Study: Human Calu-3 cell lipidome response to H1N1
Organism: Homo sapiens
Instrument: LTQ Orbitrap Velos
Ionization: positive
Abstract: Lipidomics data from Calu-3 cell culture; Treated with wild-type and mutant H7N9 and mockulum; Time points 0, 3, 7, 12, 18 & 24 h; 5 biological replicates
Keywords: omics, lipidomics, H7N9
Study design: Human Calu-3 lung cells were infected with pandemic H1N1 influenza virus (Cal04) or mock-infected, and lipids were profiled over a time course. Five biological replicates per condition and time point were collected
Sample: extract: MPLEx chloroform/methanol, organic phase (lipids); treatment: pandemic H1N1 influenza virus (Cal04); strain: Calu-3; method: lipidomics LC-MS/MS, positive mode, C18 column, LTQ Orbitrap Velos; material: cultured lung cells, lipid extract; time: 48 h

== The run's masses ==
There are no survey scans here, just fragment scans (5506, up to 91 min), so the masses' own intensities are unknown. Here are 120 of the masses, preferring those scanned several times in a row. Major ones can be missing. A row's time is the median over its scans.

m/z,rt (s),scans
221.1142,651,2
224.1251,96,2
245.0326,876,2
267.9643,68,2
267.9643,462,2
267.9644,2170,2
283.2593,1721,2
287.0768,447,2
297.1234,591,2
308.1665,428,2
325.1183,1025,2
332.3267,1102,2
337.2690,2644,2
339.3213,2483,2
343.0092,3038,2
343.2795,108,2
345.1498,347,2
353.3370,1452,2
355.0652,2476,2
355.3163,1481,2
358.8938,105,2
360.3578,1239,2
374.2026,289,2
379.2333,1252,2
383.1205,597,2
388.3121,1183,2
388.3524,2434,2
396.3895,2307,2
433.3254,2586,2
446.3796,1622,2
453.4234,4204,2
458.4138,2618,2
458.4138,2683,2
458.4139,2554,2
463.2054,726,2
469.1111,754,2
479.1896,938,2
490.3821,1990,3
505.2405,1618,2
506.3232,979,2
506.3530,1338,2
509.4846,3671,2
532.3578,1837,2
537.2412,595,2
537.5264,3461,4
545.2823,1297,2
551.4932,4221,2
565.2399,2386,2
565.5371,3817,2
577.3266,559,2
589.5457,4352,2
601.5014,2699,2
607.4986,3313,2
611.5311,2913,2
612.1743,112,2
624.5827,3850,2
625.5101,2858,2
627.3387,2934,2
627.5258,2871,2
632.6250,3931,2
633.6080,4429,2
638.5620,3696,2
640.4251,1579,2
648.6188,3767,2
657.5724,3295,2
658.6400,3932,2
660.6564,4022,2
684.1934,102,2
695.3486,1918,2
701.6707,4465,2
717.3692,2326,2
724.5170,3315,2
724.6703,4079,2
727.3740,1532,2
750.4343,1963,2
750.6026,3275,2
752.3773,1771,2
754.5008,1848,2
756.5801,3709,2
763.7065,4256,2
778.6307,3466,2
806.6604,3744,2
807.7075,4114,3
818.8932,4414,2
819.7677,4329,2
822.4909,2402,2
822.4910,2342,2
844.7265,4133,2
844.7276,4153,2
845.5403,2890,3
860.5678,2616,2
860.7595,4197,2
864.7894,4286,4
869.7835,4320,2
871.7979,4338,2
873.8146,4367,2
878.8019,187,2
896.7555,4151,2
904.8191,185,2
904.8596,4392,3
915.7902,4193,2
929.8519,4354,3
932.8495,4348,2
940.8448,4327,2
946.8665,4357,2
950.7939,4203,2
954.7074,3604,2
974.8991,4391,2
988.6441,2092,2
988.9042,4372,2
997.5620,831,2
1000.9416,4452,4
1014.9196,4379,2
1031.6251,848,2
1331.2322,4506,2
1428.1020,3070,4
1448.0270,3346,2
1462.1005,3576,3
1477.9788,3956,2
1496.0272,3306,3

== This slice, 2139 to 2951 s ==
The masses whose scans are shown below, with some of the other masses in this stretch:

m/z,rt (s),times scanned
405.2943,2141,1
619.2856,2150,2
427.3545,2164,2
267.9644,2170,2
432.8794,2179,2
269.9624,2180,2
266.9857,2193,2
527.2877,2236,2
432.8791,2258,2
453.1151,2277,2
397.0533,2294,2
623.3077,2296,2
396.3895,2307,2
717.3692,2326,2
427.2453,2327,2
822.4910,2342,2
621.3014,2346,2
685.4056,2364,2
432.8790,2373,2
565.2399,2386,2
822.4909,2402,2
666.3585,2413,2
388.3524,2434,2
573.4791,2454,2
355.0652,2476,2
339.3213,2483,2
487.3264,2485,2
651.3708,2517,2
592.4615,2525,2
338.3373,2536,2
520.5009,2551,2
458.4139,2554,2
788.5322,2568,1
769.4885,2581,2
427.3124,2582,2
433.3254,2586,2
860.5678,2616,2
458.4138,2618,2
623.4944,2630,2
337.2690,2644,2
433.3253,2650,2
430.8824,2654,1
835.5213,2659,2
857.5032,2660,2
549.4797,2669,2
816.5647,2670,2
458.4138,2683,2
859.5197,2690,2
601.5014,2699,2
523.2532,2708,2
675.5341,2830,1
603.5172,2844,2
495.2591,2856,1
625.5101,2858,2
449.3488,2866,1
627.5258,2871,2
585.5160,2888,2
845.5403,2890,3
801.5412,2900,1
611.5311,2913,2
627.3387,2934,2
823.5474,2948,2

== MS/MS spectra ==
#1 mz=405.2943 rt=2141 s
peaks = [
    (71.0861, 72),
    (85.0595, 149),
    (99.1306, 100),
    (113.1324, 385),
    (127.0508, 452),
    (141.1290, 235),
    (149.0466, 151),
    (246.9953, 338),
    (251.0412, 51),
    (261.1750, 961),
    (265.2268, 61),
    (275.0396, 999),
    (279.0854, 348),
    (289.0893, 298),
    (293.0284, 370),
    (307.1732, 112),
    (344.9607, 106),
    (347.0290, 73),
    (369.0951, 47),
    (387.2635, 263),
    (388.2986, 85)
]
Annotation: Low-mass fragments fit 113.1324 C8H17+, 71.0861 C5H11+.

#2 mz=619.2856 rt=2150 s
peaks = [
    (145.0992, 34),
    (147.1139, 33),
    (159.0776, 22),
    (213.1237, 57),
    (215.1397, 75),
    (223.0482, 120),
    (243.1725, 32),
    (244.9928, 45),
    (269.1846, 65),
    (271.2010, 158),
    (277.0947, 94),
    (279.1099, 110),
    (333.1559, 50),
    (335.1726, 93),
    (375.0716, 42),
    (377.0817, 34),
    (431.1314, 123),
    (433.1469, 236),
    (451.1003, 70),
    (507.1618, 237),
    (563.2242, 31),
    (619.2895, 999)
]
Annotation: Candidate ion formulas, none certain: C31H43N2O11+, score 0.09. Mass differences fit C4H8 to 563.2242.

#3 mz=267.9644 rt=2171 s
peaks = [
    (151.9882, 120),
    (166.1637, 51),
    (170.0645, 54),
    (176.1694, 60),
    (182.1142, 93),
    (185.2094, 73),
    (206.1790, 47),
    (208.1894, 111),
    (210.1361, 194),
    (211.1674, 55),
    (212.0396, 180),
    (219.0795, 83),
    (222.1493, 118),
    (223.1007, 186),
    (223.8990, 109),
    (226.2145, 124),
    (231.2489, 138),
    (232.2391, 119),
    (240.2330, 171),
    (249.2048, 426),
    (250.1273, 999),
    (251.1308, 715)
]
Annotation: Likely inorganic or metal-containing ion. This scan alone may not settle the call. (p = 0.78)

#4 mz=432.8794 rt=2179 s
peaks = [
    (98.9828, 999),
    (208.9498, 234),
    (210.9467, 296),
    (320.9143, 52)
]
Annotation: Likely inorganic or metal-containing ion. (p = 0.80)

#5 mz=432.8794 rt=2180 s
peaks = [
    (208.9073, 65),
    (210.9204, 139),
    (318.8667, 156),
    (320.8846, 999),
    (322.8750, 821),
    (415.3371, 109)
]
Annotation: Likely inorganic or metal-containing ion. (p = 0.80)

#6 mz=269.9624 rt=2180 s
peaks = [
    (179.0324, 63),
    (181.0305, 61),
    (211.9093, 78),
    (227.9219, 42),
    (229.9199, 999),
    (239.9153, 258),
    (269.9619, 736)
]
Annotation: Likely inorganic or metal-containing ion. (p = 0.80)

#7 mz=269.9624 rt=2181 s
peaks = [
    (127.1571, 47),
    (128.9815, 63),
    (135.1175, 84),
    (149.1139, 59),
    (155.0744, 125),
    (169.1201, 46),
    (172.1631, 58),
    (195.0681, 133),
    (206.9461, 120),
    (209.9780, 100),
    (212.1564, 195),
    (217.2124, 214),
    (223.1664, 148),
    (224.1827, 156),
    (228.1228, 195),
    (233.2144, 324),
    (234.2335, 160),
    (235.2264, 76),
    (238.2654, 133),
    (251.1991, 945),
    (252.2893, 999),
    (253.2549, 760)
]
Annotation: Likely inorganic or metal-containing ion. This scan alone may not settle the call. (p = 0.78)

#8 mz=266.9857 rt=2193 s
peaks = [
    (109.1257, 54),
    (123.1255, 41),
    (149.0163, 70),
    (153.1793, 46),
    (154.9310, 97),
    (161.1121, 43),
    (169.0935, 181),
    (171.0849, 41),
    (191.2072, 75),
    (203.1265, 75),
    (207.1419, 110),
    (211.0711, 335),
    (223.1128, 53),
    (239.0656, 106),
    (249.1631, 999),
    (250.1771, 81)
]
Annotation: Likely inorganic or metal-containing ion. This scan alone may not settle the call. (p = 0.78)

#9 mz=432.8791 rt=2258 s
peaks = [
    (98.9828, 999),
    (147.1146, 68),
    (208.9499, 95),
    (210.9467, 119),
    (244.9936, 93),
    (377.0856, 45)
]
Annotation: Likely inorganic or metal-containing ion. (p = 0.80)

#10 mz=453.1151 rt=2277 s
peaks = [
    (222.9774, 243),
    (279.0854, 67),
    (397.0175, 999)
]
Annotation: Best ion formula, uncertain: C22H22NaO9+. This scan alone may not settle the call. Some main peaks are unassigned, so the spectrum may be mixed.

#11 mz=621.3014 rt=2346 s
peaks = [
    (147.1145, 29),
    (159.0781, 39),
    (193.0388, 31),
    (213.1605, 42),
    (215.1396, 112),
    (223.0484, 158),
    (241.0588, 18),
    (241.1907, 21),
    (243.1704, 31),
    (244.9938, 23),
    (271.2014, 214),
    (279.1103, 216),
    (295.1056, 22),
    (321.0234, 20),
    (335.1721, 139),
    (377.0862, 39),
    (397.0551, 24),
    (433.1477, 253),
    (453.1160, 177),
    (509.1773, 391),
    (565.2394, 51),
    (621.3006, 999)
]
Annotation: Candidate ion formulas, none certain: C31H45N2O11+, score 0.09. Mass differences fit C4H8 to 565.2394.

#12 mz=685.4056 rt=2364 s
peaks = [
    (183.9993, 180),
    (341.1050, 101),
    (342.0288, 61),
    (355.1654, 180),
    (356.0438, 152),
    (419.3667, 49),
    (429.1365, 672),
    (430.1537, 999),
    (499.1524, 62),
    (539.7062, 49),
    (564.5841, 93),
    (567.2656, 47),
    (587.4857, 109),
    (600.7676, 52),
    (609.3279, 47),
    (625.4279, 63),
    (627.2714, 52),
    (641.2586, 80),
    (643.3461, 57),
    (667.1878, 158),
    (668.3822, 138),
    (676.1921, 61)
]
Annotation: Not annotated.

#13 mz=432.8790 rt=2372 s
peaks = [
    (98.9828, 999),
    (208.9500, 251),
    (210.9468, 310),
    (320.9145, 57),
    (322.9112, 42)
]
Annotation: Likely inorganic or metal-containing ion. (p = 0.80)

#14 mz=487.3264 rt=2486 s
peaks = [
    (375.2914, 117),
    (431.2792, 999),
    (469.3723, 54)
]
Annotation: Candidate ion formulas, none certain: C26H47O8+, score 0.49.

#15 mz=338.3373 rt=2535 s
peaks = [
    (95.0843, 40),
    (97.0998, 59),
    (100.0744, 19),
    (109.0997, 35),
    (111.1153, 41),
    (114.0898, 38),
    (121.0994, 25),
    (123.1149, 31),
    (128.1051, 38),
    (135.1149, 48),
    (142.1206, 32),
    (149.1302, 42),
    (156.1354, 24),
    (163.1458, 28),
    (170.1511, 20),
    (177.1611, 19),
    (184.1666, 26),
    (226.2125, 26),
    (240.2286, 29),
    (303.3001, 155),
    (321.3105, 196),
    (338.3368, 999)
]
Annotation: Mass differences fit NH3 to 321.3105, H2O + NH3 to 303.3001.

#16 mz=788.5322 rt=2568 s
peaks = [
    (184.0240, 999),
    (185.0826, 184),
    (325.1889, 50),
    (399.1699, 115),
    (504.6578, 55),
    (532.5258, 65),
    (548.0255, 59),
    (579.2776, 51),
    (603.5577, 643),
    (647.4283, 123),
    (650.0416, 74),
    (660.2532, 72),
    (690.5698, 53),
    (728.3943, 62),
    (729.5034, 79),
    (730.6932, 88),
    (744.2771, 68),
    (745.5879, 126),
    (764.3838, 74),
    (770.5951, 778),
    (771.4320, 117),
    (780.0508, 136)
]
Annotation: Best ion formula, uncertain: C45H74NO10+.

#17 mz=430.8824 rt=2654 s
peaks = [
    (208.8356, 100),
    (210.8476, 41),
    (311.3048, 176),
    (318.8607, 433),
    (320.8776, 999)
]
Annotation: Likely inorganic or metal-containing ion. This scan alone may not settle the call. (p = 0.76)

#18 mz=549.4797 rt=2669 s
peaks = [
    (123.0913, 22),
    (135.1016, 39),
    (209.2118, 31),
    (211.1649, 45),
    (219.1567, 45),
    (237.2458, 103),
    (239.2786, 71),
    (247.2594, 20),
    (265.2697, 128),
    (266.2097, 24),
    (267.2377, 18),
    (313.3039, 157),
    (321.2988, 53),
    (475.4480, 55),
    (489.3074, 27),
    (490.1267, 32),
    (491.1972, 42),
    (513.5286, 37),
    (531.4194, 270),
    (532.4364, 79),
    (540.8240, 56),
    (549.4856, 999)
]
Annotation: Low-mass fragments fit 135.1016 C6H15O3+, 123.0913 C7H11N2+.

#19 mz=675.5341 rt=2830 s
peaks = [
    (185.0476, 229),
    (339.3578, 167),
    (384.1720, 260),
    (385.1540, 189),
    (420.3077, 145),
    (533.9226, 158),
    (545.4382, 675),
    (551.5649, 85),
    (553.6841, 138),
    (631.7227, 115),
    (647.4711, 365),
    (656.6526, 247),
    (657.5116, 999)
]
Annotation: Best ion formula, uncertain: C43H72NaO4+. This ion alone may not settle the call.

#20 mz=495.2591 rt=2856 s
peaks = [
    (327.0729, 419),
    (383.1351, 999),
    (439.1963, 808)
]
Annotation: Candidate ion formulas, none certain: C26H39O9+, score 0.72. If C26H39O9+: fragments: 439.1963 C22H31O9+, 383.1351 C18H23O9+, 327.0729 C14H15O9+. Mass differences fit C4H8 to 439.1963.

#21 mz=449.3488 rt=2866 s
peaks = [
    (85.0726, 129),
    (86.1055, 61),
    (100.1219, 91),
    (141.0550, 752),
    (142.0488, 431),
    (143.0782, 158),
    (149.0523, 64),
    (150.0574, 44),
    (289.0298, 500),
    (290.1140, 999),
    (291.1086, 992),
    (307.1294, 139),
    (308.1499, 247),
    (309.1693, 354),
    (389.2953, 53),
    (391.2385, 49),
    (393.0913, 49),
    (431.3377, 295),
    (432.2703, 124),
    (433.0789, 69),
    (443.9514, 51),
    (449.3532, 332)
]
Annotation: Mass differences fit H2O to 431.3377. Low-mass fragments fit 141.0550 C7H9O3+.

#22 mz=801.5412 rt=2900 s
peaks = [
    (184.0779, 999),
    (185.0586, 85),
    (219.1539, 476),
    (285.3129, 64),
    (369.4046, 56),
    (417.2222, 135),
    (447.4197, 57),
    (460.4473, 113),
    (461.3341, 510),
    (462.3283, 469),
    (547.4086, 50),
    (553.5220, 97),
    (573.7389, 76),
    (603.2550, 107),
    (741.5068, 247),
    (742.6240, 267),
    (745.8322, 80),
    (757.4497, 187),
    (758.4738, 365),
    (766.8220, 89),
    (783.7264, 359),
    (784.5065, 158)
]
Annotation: Best ion formula, uncertain: C42H78N2O10P+. Some main peaks are unassigned, so the spectrum may be mixed.

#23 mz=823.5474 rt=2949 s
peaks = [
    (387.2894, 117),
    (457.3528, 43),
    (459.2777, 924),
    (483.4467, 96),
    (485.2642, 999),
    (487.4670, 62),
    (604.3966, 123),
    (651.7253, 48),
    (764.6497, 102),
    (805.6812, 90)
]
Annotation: Best ion formula, uncertain: C46H80O10P+.

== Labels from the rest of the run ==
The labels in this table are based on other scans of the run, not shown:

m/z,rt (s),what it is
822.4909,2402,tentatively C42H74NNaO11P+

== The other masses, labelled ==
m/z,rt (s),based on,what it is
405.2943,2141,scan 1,unknown
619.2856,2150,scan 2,unknown
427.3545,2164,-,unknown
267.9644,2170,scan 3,probably an inorganic or metal-containing ion
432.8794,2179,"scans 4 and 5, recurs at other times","probably an inorganic or metal-containing ion (perhaps background, or a peak's tail)"
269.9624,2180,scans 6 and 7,probably an inorganic or metal-containing ion
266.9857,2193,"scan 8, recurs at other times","probably an inorganic or metal-containing ion (perhaps background, or a peak's tail)"
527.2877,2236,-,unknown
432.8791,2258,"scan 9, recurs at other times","probably an inorganic or metal-containing ion (perhaps background, or a peak's tail)"
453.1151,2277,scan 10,tentatively C22H22NaO9+ (the spectrum may be mixed)
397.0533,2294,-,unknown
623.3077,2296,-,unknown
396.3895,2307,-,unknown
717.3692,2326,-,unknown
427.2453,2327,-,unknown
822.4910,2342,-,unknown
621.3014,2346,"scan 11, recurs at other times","unknown (perhaps background, or a peak's tail)"
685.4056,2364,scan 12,unknown
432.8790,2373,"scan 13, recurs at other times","probably an inorganic or metal-containing ion (perhaps background, or a peak's tail)"
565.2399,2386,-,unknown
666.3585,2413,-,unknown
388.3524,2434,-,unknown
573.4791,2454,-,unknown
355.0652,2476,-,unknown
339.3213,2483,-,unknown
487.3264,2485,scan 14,unknown
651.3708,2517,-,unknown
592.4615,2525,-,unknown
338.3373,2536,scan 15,unknown
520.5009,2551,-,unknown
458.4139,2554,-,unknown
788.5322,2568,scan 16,tentatively C45H74NO10+
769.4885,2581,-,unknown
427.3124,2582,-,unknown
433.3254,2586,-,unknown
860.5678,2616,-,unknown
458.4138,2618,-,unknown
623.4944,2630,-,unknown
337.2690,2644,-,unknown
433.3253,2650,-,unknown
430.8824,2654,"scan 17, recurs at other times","probably an inorganic or metal-containing ion (perhaps background, or a peak's tail)"
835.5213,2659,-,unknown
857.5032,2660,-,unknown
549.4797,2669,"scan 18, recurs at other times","unknown (perhaps background, or a peak's tail)"
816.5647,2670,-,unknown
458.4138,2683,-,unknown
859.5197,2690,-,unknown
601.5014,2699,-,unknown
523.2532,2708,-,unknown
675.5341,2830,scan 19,tentatively C43H72NaO4+
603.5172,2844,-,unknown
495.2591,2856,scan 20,unknown
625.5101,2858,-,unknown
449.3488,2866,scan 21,unknown
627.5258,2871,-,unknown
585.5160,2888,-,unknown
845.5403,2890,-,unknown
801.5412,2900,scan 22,tentatively C42H78N2O10P+ (the spectrum may be mixed)
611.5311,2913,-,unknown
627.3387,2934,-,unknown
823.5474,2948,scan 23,tentatively C46H80O10P+